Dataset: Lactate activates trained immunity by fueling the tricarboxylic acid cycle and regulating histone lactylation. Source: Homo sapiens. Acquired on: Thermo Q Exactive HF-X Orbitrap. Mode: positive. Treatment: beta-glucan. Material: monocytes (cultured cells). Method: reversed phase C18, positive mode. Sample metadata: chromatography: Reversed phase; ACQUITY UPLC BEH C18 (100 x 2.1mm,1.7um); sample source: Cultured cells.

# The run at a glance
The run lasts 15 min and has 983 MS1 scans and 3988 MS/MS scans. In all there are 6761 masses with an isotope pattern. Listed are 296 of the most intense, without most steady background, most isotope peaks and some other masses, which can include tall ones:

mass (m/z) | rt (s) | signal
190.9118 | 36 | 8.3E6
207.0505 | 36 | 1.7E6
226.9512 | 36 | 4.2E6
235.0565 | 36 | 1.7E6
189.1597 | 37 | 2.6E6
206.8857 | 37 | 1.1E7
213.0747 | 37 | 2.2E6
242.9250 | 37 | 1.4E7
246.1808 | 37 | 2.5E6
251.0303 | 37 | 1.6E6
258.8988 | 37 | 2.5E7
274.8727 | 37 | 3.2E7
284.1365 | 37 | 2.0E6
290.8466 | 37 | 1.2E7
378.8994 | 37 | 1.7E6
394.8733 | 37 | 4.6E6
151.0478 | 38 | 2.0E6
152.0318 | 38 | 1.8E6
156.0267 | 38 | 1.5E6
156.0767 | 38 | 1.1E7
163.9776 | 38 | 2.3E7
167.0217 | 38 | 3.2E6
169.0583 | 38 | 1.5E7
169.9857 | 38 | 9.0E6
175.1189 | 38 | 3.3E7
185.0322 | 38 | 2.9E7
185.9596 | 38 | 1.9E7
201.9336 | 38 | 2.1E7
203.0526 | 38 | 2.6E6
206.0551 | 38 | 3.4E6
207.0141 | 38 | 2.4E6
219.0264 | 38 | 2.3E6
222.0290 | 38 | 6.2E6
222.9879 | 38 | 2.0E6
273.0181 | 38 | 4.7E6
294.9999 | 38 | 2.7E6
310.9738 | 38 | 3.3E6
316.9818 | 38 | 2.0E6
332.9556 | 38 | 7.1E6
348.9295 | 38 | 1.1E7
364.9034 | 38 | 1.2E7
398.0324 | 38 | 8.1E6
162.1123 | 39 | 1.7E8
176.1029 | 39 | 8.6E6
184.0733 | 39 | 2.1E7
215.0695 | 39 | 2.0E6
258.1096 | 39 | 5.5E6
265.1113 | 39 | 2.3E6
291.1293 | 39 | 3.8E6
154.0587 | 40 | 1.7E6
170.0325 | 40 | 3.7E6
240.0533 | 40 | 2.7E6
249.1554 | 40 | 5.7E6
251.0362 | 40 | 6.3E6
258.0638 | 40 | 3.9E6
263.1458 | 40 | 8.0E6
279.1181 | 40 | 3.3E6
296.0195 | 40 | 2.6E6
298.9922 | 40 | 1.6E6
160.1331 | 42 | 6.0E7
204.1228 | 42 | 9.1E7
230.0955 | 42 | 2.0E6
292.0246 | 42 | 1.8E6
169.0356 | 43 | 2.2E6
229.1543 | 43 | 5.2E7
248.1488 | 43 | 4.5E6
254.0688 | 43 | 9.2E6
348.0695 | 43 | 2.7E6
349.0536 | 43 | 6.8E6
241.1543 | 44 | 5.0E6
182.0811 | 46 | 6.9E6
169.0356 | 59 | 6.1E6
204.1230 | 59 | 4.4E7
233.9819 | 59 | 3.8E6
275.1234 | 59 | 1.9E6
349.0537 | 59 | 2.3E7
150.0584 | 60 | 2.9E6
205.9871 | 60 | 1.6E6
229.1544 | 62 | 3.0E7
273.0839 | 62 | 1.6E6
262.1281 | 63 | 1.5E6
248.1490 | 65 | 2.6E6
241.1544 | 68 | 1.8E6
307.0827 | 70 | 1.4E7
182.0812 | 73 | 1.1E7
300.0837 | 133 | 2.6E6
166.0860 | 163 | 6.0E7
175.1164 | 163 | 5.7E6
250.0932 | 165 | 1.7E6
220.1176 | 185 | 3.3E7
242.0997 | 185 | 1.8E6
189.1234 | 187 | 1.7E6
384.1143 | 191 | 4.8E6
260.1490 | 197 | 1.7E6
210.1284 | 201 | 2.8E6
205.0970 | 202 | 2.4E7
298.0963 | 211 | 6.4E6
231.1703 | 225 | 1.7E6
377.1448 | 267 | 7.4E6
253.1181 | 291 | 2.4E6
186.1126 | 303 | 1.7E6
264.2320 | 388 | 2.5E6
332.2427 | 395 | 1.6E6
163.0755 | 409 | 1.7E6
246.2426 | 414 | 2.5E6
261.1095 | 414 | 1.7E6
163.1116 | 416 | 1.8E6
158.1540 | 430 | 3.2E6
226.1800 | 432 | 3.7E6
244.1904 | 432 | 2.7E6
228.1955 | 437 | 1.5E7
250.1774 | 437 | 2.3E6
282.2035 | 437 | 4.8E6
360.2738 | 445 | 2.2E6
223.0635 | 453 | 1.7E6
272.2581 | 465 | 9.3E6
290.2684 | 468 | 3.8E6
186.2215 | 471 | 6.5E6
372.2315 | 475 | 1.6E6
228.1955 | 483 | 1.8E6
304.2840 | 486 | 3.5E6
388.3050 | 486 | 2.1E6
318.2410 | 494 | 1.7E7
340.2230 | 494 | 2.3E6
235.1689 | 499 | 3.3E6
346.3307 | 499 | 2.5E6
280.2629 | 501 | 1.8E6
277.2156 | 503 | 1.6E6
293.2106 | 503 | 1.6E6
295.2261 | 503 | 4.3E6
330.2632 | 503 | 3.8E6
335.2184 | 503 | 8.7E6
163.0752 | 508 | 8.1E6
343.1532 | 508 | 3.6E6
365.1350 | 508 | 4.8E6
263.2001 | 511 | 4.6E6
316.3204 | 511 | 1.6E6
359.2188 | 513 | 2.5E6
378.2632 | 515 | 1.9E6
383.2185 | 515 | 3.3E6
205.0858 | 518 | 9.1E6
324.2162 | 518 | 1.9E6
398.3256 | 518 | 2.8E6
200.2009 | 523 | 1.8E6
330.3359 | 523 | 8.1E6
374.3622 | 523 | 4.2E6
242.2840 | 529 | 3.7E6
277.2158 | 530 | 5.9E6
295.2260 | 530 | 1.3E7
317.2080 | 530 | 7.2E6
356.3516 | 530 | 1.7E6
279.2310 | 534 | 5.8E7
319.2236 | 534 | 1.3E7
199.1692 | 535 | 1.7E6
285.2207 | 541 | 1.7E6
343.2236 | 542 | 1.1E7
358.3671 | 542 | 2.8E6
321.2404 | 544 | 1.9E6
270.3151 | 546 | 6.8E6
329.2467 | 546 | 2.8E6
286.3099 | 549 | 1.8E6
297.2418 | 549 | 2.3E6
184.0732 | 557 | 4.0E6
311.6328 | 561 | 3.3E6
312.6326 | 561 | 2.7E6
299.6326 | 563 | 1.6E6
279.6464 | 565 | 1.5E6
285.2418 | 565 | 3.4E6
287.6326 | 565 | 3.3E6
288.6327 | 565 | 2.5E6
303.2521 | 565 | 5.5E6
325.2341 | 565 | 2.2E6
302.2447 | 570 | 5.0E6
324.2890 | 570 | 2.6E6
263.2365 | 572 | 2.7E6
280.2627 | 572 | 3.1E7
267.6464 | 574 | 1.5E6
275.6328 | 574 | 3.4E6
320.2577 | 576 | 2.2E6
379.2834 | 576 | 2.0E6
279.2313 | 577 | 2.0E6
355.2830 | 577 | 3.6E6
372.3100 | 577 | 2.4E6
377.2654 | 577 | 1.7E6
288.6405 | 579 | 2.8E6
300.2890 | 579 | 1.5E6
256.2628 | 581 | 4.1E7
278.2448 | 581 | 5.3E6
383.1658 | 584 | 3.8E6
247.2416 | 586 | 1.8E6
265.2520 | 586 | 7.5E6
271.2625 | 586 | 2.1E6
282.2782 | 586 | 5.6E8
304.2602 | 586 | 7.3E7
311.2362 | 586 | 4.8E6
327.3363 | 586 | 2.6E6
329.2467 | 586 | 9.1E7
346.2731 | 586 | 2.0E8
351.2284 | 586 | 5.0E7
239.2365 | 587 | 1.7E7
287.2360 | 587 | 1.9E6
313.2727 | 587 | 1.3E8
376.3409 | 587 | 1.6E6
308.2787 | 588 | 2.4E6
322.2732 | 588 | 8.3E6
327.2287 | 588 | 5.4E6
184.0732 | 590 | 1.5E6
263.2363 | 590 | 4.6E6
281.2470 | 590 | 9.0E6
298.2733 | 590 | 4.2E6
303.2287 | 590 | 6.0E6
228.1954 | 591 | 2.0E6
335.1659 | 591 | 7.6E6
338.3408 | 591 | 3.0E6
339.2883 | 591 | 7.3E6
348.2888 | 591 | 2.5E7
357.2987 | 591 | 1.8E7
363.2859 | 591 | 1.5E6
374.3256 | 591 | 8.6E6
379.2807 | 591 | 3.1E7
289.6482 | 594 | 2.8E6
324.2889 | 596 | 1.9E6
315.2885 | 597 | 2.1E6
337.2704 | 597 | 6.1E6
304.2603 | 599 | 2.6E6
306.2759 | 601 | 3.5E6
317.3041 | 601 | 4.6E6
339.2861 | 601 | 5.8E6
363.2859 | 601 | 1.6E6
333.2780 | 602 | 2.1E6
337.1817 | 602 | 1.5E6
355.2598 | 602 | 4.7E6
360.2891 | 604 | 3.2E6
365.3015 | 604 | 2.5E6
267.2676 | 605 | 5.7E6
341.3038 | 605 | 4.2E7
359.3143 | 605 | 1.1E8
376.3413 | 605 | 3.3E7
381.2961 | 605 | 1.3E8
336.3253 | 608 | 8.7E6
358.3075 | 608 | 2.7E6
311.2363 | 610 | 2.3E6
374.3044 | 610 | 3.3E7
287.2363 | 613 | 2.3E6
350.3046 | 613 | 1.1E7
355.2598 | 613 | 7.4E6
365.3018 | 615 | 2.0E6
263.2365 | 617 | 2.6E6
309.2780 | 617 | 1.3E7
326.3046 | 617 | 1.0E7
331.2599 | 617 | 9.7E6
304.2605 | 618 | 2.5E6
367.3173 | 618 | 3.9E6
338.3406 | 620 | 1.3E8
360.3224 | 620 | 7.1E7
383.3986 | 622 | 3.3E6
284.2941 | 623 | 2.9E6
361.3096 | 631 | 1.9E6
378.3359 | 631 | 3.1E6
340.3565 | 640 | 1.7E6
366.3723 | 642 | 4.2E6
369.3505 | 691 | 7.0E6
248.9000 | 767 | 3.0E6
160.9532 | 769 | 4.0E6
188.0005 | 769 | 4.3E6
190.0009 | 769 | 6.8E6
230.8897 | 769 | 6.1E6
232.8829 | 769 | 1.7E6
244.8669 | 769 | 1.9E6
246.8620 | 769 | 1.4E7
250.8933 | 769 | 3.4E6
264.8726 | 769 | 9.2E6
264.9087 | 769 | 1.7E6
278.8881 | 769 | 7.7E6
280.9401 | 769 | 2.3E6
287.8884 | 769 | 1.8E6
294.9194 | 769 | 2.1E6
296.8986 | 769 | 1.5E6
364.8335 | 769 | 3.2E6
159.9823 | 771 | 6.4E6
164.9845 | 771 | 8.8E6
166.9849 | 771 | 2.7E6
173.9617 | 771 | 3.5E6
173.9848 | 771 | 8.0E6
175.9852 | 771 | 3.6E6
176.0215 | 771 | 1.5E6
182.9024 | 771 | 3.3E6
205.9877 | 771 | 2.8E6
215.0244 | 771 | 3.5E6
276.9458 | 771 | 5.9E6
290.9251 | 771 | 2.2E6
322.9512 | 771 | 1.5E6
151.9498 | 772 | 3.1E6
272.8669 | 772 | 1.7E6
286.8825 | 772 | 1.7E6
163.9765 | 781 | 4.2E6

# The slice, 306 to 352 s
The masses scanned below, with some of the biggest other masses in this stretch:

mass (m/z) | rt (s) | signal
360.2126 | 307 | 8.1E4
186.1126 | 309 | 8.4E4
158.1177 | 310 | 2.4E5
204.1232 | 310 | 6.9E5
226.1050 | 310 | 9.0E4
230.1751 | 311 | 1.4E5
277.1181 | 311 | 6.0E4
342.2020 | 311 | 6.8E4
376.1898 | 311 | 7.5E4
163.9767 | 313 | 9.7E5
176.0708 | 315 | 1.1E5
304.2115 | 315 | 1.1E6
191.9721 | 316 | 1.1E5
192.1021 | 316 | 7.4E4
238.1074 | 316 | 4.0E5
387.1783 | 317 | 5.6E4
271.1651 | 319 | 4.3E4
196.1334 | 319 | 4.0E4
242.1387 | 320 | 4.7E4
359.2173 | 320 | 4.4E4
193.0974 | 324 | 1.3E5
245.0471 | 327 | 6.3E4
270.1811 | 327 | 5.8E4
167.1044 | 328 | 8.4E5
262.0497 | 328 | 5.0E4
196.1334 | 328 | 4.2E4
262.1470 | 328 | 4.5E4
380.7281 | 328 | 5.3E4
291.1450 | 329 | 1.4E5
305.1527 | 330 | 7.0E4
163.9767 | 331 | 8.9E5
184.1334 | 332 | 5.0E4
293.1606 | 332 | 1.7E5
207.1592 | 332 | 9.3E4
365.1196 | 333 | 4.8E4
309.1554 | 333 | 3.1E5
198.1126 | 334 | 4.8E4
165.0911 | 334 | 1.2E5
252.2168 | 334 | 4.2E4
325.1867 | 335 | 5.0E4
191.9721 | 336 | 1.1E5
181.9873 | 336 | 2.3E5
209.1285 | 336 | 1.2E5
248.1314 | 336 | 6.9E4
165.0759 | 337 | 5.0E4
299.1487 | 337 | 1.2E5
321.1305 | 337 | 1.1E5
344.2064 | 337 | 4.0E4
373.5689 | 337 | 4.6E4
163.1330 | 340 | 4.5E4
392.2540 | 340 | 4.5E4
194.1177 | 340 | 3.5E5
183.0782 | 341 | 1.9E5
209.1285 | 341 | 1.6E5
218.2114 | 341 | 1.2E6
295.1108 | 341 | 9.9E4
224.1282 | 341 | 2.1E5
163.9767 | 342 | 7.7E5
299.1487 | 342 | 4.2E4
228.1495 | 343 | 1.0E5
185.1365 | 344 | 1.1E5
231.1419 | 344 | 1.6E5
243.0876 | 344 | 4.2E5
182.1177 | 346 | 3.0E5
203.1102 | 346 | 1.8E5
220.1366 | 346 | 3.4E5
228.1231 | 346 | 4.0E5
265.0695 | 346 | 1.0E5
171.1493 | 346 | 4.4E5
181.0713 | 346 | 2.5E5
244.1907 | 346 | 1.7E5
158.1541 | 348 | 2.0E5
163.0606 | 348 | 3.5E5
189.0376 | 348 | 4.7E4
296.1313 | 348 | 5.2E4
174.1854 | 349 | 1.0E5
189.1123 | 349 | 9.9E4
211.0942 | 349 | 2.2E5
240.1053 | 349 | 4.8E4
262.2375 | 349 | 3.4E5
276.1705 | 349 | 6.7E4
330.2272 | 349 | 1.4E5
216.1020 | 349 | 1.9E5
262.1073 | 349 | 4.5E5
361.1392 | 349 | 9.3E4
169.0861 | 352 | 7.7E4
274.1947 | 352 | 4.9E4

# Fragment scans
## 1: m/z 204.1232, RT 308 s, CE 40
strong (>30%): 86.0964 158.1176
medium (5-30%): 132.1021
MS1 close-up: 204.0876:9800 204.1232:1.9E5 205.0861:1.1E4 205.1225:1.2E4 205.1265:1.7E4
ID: Composition C9H18NO4+; not identified further. (p = 1.00). Class: Carboxylic acids and derivatives.
Assigned peaks: 86.0964 C5H12N+ (C4H6O4 lost); 132.1021 C6H14NO2+ (C3H4O2 lost); 158.1176 C8H16NO2+ (CH2O2 lost)

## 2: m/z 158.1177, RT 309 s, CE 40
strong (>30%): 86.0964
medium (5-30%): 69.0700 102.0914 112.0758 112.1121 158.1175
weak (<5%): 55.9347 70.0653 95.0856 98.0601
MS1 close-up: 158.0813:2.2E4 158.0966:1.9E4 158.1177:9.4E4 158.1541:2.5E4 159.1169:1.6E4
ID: Appears at about the same time as scan 1, which has this ion among its fragments, so it may be a piece formed before the scan. From this scan alone: Composition C8H16NO2+; not identified further. Possibly formed in the source. (p = 0.99).
Assigned peaks: 69.0700 C5H9+ (C3H7NO2 lost); 86.0964 C5H12N+ (C3H4O2 lost); 98.0601 C5H8NO+ (C3H8O lost); 102.0914 C5H12NO+ (C3H4O lost); 112.0758 C6H10NO+ (C2H6O lost); 112.1121 C7H14N+ (CH2O2 lost); 158.1175 precursor

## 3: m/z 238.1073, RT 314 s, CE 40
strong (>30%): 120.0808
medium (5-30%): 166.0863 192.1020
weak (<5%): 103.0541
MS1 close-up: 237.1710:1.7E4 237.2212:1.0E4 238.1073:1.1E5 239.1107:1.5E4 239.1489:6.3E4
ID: [M+H]+ of C12H15NO4; best candidate, uncertain: N-lactoyl-phenylalanine, CC(O)C(=O)NC(Cc1ccccc1)C(=O)O. (p = 0.59). Class: Carboxylic acids and derivatives.
Ranked candidates for C12H15NO4 [M+H]+: N-lactoyl-phenylalanine, CC(O)C(=O)NC(Cc1ccccc1)C(=O)O 0.59; 3-hydroxypropionyl phenylalanine, O=C(CCO)NC(Cc1ccccc1)C(=O)O 0.07; other 0.34
Assigned peaks: 103.0541 C8H7+ (C4H9NO4 lost); 120.0808 C8H10N+ (C4H6O4 lost); 166.0863 C9H12NO2+ (C3H4O2 lost); 192.1020 C11H14NO2+ (CH2O2 lost)

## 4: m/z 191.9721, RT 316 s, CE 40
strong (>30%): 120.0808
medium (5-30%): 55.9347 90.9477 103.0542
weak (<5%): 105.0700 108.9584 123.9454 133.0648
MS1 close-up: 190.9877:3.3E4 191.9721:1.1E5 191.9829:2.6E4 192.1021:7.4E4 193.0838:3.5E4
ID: Reads as inorganic or metal-containing ion. This scan alone may not settle the call. (p = 0.78) The spectrum may be mixed.

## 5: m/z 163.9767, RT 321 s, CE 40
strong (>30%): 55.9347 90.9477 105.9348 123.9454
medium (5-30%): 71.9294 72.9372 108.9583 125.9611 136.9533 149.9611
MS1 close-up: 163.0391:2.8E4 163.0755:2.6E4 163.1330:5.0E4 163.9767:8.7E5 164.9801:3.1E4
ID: Reads as inorganic or metal-containing ion. (p = 0.80)

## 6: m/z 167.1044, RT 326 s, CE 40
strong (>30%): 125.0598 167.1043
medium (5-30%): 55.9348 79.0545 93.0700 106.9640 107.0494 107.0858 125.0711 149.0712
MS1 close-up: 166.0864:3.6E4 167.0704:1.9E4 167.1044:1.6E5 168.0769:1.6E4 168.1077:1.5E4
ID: By mass alone: 125.0711 C6H9N2O+, 107.0494 C7H7O+, 93.0700 C7H9+.

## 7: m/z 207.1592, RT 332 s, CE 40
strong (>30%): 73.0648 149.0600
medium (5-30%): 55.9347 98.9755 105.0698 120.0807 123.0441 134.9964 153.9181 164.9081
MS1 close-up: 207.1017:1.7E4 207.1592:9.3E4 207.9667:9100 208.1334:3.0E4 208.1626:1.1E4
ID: By mass alone: 120.0807 C8H10N+, 73.0648 C4H9O+.

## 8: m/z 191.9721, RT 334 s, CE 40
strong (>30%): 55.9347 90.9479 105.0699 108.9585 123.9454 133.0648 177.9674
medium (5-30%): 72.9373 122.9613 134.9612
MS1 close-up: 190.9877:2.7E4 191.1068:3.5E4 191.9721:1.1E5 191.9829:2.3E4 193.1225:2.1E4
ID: Reads as inorganic or metal-containing ion. (p = 0.80)

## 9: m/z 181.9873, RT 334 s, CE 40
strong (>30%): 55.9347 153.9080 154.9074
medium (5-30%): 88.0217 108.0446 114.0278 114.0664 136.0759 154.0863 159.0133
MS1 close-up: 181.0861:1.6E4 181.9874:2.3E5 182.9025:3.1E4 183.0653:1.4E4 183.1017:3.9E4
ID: Reads as inorganic or metal-containing ion. This scan alone may not settle the call. (p = 0.78)

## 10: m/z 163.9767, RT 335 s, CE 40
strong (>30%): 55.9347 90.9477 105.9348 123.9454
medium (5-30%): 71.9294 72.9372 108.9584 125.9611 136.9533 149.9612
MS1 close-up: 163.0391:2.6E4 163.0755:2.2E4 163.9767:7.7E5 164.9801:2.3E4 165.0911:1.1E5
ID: Reads as inorganic or metal-containing ion. (p = 0.80)

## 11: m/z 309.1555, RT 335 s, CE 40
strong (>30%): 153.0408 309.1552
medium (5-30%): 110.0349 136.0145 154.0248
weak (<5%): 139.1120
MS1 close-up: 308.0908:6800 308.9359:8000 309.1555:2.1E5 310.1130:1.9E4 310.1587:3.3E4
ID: Tentative formulas, best first: C14H21N4O4+, score 0.86. Top candidate: [M+H]+ of C14H20N4O4. Assuming C14H21N4O4+: assigned ions: 154.0248 C5H4N3O3+, 153.0408 C5H5N4O2+, 110.0349 C4H4N3O+.

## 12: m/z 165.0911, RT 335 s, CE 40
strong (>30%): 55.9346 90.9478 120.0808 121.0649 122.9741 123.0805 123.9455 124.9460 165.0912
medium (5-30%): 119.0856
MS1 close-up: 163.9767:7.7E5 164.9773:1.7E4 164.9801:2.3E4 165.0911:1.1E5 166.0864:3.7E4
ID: Precursor loses C2H2O to 123.0805, CH2O2 to 119.0856. By mass alone: 123.0805 C8H11O+, 121.0649 C8H9O+, 120.0808 C8H10N+, 119.0856 C9H11+. Commonly read as 120.0808 (phenylalanine immonium), though other structures fit.

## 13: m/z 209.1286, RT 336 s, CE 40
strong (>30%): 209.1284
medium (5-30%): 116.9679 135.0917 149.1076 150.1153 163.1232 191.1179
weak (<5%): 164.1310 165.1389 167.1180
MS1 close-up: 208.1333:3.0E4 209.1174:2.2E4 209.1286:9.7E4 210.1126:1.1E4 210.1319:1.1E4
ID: Best ion formula, uncertain: C11H17N2O2+. This spectrum alone may not be enough to confirm it. (p = 0.79).
Assigned peaks: 135.0917 C8H11N2+ (C3H6O2 lost); 149.1076 C9H13N2+ (C2H4O2 lost); 150.1153 C9H14N2+•; 163.1232 C10H15N2+ (CH2O2 lost); 164.1310 C10H16N2+•; 165.1389 C10H17N2+ (CO2 lost); 167.1180 C9H15N2O+ (C2H2O lost); 191.1179 C11H15N2O+ (H2O lost); 209.1284 precursor

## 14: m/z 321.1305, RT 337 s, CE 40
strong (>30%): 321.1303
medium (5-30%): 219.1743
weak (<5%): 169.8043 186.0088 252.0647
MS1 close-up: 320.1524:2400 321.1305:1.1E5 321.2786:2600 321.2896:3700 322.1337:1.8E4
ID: Composition C15H22NaO6+; not identified further. Another ion of the same compound would help confirm this.

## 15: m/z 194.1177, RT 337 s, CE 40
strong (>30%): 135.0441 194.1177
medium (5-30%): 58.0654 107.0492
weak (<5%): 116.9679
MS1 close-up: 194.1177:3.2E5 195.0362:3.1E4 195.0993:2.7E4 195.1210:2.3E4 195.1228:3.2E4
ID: [M]+ of C11H16NO2; best candidate, uncertain: (4-carboxyphenyl)methyl-trimethylazanium, C[N+](C)(C)Cc1ccc(C(=O)O)cc1. (p = 0.57).
Ranked candidates for C11H16NO2 [M]+: (4-carboxyphenyl)methyl-trimethylazanium, C[N+](C)(C)Cc1ccc(C(=O)O)cc1 0.57; (3-carboxyphenyl)methyl-trimethylazanium, C[N+](C)(C)Cc1cccc(C(=O)O)c1 0.06; other 0.37
Assigned peaks: 58.0654 C3H8N+ (C8H8O2 lost); 107.0492 C7H7O+ (C4H9NO lost); 135.0441 C8H7O2+ (C3H9N lost); 194.1177 precursor

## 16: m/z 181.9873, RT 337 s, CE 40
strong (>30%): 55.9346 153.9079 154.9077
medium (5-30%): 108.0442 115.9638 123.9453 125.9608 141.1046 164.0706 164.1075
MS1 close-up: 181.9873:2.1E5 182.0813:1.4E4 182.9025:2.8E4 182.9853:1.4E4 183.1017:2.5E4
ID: Reads as inorganic or metal-containing ion. (p = 0.80)

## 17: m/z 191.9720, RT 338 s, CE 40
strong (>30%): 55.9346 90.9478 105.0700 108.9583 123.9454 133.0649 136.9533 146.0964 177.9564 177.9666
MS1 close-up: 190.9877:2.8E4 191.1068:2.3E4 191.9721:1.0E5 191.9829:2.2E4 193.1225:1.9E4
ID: Reads as inorganic or metal-containing ion. (p = 0.80)

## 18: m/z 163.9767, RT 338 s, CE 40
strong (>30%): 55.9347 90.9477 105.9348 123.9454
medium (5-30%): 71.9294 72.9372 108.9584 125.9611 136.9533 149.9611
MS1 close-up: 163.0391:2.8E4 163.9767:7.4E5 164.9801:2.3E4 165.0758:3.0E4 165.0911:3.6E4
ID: Reads as inorganic or metal-containing ion. (p = 0.80)

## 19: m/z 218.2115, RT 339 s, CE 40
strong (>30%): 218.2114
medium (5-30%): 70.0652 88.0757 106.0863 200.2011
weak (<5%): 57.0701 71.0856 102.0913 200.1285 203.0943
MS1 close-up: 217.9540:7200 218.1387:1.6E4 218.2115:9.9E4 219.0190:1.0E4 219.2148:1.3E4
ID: [M+H]+ of C12H27NO2; best candidate, uncertain: 2-[2-hydroxyethyl(octyl)amino]ethanol, CCCCCCCCN(CCO)CCO. (p = 0.59). Class: Organonitrogen compounds.
Ranked candidates: 2-[2-hydroxyethyl(octyl)amino]ethanol, CCCCCCCCN(CCO)CCO as [M+H]+ 0.59; Dodecanoic acid, CCCCCCCCCCCC(=O)O as [M+NH4]+ 0.07; other 0.34
Assigned peaks: 57.0701 C4H9+ (C8H19NO2 lost); 70.0652 C4H8N+; 71.0856 C5H11+ (C7H17NO2 lost); 88.0757 C4H10NO+ (C8H18O lost); 102.0913 C5H12NO+ (C7H16O lost); 106.0863 C4H12NO2+ (C8H16 lost); 200.2011 C12H26NO+ (H2O lost); 218.2114 precursor

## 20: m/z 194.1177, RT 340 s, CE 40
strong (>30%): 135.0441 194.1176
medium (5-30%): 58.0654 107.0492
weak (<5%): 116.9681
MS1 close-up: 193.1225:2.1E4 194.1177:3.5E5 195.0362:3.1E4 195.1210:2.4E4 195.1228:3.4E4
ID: [M]+ of C11H16NO2; best candidate, uncertain: (4-carboxyphenyl)methyl-trimethylazanium, C[N+](C)(C)Cc1ccc(C(=O)O)cc1. (p = 0.57).
Ranked candidates for C11H16NO2 [M]+: (4-carboxyphenyl)methyl-trimethylazanium, C[N+](C)(C)Cc1ccc(C(=O)O)cc1 0.57; (3-carboxyphenyl)methyl-trimethylazanium, C[N+](C)(C)Cc1cccc(C(=O)O)c1 0.06; other 0.37
Assigned peaks: 58.0654 C3H8N+ (C8H8O2 lost); 107.0492 C7H7O+ (C4H9NO lost); 135.0441 C8H7O2+ (C3H9N lost); 194.1176 precursor

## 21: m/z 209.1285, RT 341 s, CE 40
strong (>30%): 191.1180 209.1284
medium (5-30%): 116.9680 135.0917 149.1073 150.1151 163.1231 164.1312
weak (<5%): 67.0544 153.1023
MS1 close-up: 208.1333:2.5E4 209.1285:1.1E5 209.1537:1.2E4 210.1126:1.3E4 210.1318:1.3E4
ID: Best ion formula, uncertain: C11H17N2O2+. This spectrum alone may not be enough to confirm it. (p = 0.84).
Assigned peaks: 67.0544 C5H7+ (C6H10N2O2 lost); 135.0917 C8H11N2+ (C3H6O2 lost); 149.1073 C9H13N2+ (C2H4O2 lost); 150.1151 C9H14N2+•; 153.1023 C8H13N2O+ (C3H4O lost); 163.1231 C10H15N2+ (CH2O2 lost); 164.1312 C10H16N2+•; 191.1180 C11H15N2O+ (H2O lost); 209.1284 precursor

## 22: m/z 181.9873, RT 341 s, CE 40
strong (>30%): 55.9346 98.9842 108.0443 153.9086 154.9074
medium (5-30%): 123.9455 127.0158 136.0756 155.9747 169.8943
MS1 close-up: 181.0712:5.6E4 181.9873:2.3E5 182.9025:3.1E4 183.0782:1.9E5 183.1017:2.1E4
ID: Reads as inorganic or metal-containing ion. (p = 0.80)

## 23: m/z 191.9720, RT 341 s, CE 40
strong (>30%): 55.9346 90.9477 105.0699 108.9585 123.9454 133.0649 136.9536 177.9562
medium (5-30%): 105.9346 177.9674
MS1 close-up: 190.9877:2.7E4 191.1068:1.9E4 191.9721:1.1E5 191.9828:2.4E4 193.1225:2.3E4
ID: Reads as inorganic or metal-containing ion. (p = 0.80)

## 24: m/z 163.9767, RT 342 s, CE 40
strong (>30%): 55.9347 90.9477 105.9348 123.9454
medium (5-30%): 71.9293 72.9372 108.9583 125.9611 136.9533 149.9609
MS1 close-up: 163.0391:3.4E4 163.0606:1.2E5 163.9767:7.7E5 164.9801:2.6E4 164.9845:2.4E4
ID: Reads as inorganic or metal-containing ion. (p = 0.80)

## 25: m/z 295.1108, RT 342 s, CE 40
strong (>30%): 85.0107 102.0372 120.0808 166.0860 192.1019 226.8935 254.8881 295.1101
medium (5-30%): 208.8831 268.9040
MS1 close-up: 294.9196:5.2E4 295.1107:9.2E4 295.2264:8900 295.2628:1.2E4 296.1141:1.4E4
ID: Likely formula C14H18N2O3S ([M+H]+, ion C14H19N2O3S+). (p = 0.85). Class: Carboxylic acids and derivatives.
Ranked candidates for C14H18N2O3S [M+H]+: CC1NC(C(=O)NC(Cc2ccccc2)C(=O)O)CS1 0.20; other 0.80
Assigned peaks: 85.0107 C4H5S+; 102.0372 C4H8NS+ (C10H11NO3 lost); 120.0808 C8H10N+ (C6H9NO3S lost); 166.0860 C9H12NO2+ (C5H7NOS lost); 192.1019 C11H14NO2+ (C3H5NOS lost); 295.1101 precursor

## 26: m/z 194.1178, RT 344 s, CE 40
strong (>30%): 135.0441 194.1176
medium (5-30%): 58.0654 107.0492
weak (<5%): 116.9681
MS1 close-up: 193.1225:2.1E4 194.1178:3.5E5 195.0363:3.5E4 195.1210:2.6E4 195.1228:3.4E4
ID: [M]+ of C11H16NO2; best candidate, uncertain: (4-carboxyphenyl)methyl-trimethylazanium, C[N+](C)(C)Cc1ccc(C(=O)O)cc1. (p = 0.58).
Ranked candidates for C11H16NO2 [M]+: (4-carboxyphenyl)methyl-trimethylazanium, C[N+](C)(C)Cc1ccc(C(=O)O)cc1 0.58; (3-carboxyphenyl)methyl-trimethylazanium, C[N+](C)(C)Cc1cccc(C(=O)O)c1 0.06; other 0.36
Assigned peaks: 58.0654 C3H8N+ (C8H8O2 lost); 107.0492 C7H7O+ (C4H9NO lost); 135.0441 C8H7O2+ (C3H9N lost); 194.1176 precursor

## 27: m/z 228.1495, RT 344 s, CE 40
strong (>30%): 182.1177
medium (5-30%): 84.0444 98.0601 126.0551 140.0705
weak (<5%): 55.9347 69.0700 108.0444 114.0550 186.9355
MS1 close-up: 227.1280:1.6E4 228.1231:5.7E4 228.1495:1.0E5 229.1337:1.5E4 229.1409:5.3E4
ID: Not annotated. The spectrum may be mixed.

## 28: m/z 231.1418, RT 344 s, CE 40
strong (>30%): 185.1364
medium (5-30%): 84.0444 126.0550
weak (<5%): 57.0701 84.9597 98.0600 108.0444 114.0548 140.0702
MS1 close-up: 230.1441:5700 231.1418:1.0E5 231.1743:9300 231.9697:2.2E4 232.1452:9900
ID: Tentative formulas, best first: C12H23O2S+, score 0.19. Precursor loses CH2O2 to 185.1364.

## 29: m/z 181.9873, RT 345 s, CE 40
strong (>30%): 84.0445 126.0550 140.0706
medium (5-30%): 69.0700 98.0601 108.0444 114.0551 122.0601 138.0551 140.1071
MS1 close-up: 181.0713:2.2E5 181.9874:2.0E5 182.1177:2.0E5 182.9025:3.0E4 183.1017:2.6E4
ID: Reads as inorganic or metal-containing ion. This scan alone may not settle the call. (p = 0.78) The spectrum may be mixed.

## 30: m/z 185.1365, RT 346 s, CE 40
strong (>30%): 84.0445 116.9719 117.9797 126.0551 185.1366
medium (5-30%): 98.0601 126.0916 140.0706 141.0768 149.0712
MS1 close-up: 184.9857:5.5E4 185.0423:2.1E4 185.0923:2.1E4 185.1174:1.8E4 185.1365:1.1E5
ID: Unassigned. The spectrum may be mixed.

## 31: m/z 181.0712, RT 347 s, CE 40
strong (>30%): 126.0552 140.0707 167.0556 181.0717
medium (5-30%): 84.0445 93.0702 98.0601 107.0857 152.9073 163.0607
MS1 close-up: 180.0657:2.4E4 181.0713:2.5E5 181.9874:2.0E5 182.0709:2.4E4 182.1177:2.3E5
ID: Precursor loses H2O to 163.0607. By mass alone: 126.0552 C6H8NO2+, 98.0601 C5H8NO+, 84.0445 C4H6NO+. Commonly read as 84.0445 (glutamate or glutamine fragment), though other structures fit.

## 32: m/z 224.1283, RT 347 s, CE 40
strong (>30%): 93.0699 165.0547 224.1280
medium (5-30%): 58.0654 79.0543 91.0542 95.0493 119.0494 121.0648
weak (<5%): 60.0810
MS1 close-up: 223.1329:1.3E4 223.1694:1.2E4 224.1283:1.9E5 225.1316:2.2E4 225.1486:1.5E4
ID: Composition C12H18NO3+; not identified further. (p = 1.00).
Ranked candidates for C12H18NO3 [M]+: tyrosine betaine, C[N+](C)(C)C(Cc1ccc(O)cc1)C(=O)O 0.10; C[N+](C)(C)CC(OC(=O)O)c1ccccc1 (in silico) 0.05; other 0.85
Assigned peaks: 58.0654 C3H8N+ (C9H10O3 lost); 60.0810 C3H10N+ (C9H8O3 lost); 79.0543 C6H7+ (C6H11NO3 lost); 91.0542 C7H7+ (C5H11NO3 lost); 93.0699 C7H9+ (C5H9NO3 lost); 95.0493 C6H7O+ (C6H11NO2 lost); 119.0494 C8H7O+ (C4H11NO2 lost); 121.0648 C8H9O+ (C4H9NO2 lost); 165.0547 C9H9O3+ (C3H9N lost); 224.1280 precursor

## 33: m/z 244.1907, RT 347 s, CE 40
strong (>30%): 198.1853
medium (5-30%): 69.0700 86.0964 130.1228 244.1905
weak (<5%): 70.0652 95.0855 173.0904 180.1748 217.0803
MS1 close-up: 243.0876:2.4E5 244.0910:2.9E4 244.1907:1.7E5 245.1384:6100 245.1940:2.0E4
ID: Likely formula C13H25NO3 ([M+H]+, ion C13H26NO3+). (p = 0.98). Class: Carboxylic acids and derivatives.
Assigned peaks: 69.0700 C5H9+ (C8H17NO3 lost); 70.0652 C4H8N+ (C9H18O3 lost); 86.0964 C5H12N+ (C8H14O3 lost); 95.0855 C7H11+ (C6H15NO3 lost); 130.1228 C7H16NO+ (C6H10O2 lost); 180.1748 C12H22N+ (CH2O2 + H2O lost); 198.1853 C12H24NO+ (CH2O2 lost); 244.1905 precursor

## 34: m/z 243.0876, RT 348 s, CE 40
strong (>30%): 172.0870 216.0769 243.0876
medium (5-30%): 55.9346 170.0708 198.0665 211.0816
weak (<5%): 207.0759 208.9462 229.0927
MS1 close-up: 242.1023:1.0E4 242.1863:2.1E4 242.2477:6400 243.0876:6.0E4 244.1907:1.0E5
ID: [M+H]+ of C12H10N4O2, probably lumichrome, Cc1cc2nc3[nH]c(=O)[nH]c(=O)c3nc2cc1C. (p = 0.87). Class: Pteridines and derivatives. This scan alone may not settle the call.
Ranked candidates for C12H10N4O2 [M+H]+: lumichrome, Cc1cc2nc3[nH]c(=O)[nH]c(=O)c3nc2cc1C 0.87; other 0.13
Assigned peaks: 170.0708 C10H8N3+ (C2H3NO2 lost); 172.0870 C10H10N3+ (C2HNO2 lost); 198.0665 C11H8N3O+ (CH3NO lost); 216.0769 C11H10N3O2+ (HCN lost); 243.0876 precursor

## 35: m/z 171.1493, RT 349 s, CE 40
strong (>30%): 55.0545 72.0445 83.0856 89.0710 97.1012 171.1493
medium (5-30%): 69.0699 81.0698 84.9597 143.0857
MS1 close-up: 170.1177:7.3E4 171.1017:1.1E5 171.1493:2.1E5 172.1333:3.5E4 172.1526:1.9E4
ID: Likely formula C9H18N2O ([M+H]+, ion C9H19N2O+). (p = 0.86).
Ranked candidates for C9H18N2O [M+H]+: 3-Cyclohexyl-1,1-dimethylurea, CN(C)C(=O)NC1CCCCC1 0.46; other 0.54
Assigned peaks: 55.0545 C4H7+ (C5H12N2O lost); 69.0699 C5H9+ (C4H10N2O lost); 72.0445 C3H6NO+ (C6H13N lost); 81.0698 C6H9+ (C3H10N2O lost); 83.0856 C6H11+ (C3H8N2O lost); 89.0710 C3H9N2O+ (C6H10 lost); 97.1012 C7H13+ (C2H6N2O lost); 171.1493 precursor

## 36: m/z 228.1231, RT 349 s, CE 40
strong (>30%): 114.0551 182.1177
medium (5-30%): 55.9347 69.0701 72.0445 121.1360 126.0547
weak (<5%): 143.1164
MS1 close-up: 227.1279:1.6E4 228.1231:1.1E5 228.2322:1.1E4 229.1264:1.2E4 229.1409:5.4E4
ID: Likely formula C11H17NO4 ([M+H]+, ion C11H18NO4+). (p = 0.95). Class: Carboxylic acids and derivatives.
Ranked candidates for C11H17NO4 [M+H]+: 2-(2,6-dioxopiperidin-1-yl)-4-methylpentanoic acid, CC(C)CC(C(=O)O)N1C(=O)CCCC1=O 0.14; 2-(2,6-dioxopiperidin-1-yl)-3-methylpentanoic acid, CCC(C)C(C(=O)O)N1C(=O)CCCC1=O 0.14; 2-(2,6-dioxopiperidin-1-yl)hexanoic acid, CCCCC(C(=O)O)N1C(=O)CCCC1=O 0.08; other 0.64
Assigned peaks: 69.0701 C5H9+ (C6H9NO4 lost); 72.0445 C3H6NO+ (C8H12O3 lost); 114.0551 C5H8NO2+ (C6H10O2 lost); 126.0547 C6H8NO2+ (C5H10O2 lost); 182.1177 C10H16NO2+ (CH2O2 lost)

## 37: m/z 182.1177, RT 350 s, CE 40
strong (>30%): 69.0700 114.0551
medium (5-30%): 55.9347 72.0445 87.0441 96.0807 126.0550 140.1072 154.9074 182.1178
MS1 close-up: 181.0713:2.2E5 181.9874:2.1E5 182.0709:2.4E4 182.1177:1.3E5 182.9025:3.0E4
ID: Likely formula C10H15NO2 ([M+H]+, ion C10H16NO2+). (p = 0.94).
Assigned peaks: 69.0700 C5H9+ (C5H7NO2 lost); 72.0445 C3H6NO+ (C7H10O lost); 87.0441 C4H7O2+ (C6H9N lost); 96.0807 C6H10N+ (C4H6O2 lost); 114.0551 C5H8NO2+ (C5H8 lost); 126.0550 C6H8NO2+ (C4H8 lost); 140.1072 C8H14NO+ (C2H2O lost); 182.1178 precursor

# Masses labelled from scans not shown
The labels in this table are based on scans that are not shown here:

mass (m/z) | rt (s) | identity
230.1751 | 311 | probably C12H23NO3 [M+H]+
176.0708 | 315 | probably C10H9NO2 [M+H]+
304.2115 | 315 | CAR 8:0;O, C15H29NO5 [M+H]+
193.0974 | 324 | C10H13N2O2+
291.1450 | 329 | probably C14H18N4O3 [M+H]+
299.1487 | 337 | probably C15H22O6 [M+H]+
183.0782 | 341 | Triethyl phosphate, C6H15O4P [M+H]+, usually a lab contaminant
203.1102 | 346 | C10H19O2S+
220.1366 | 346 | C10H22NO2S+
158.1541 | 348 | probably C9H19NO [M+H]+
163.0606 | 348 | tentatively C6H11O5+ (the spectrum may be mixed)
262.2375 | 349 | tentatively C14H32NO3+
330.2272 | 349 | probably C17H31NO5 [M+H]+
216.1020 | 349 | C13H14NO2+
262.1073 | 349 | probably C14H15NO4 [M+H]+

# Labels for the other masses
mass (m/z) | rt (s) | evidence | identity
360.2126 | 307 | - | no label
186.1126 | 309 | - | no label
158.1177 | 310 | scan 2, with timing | C8H16NO2+, probably an in-source fragment of the molecule that gives 204.1232 (C9H18NO4+)
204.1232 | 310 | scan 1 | C9H18NO4+
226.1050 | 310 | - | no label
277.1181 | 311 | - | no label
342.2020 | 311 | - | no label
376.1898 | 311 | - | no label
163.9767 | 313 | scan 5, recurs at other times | probably an inorganic or metal-containing ion (perhaps background, or a peak's tail)
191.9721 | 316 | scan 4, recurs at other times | probably an inorganic or metal-containing ion (perhaps background, or a peak's tail)
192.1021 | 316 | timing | probably an in-source fragment of the molecule that gives 238.1074 (tentatively N-lactoyl-phenylalanine)
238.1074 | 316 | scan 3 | tentatively N-lactoyl-phenylalanine, C12H15NO4 [M+H]+
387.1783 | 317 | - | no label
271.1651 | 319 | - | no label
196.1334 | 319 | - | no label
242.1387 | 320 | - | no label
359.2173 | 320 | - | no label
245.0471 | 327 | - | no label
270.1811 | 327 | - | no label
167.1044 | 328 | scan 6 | no label
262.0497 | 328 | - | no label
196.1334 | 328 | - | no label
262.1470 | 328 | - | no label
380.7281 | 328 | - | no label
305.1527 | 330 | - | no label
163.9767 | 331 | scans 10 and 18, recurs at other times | probably an inorganic or metal-containing ion (perhaps background, or a peak's tail)
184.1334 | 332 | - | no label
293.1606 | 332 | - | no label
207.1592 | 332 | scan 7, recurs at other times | no label (perhaps background, or a peak's tail)
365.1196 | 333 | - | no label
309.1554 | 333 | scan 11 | no label
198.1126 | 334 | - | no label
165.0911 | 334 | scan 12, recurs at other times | no label (perhaps background, or a peak's tail)
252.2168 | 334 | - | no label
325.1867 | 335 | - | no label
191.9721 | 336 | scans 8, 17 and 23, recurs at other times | probably an inorganic or metal-containing ion (perhaps background, or a peak's tail)
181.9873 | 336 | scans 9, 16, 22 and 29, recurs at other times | probably an inorganic or metal-containing ion (perhaps background, or a peak's tail)
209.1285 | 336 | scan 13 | tentatively C11H17N2O2+
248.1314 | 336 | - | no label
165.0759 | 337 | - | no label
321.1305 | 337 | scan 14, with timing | probably [M+Na]+ of the molecule that gives 299.1487 (C15H22O6)
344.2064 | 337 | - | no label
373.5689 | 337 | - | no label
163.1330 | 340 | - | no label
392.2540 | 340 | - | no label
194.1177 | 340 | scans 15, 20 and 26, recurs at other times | tentatively (4-carboxyphenyl)methyl-trimethylazanium, C11H16NO2 [M]+, usually a lab contaminant (perhaps background, or a peak's tail)
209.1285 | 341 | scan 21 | tentatively C11H17N2O2+
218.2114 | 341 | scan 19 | tentatively 2-[2-hydroxyethyl(octyl)amino]ethanol, C12H27NO2 [M+H]+, usually a lab contaminant
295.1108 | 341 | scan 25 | probably C14H18N2O3S [M+H]+
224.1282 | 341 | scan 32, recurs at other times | C12H18NO3+ (perhaps background, or a peak's tail)
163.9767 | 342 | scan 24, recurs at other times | probably an inorganic or metal-containing ion (perhaps background, or a peak's tail)
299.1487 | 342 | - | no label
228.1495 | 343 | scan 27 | no label
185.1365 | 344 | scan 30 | no label
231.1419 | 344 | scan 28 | no label
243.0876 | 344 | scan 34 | likely lumichrome, C12H10N4O2 [M+H]+
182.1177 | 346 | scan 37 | probably C10H15NO2 [M+H]+
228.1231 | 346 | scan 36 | probably C11H17NO4 [M+H]+
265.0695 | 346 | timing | probably [M+Na]+ of the molecule that gives 243.0876 (likely lumichrome)
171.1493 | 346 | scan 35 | probably C9H18N2O [M+H]+
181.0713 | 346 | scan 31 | no label
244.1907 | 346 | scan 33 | probably C13H25NO3 [M+H]+
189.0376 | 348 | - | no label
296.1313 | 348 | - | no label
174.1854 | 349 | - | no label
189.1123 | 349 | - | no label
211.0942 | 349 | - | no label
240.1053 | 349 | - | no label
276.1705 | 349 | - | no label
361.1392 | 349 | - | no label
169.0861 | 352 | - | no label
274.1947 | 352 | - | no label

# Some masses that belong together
- At 316 s, 2 masses probably come from one molecule, tentatively N-lactoyl-phenylalanine (C12H15NO4): 238.1074 [M+H]+ and 192.1021 fragment.
- At 337 s, 2 masses probably come from one molecule, C15H22O6: 299.1487 [M+H]+ and 321.1305 [M+Na]+.
- At 344 s, 2 masses probably come from one molecule, likely lumichrome (C12H10N4O2): 243.0876 [M+H]+ and 265.0695 [M+Na]+.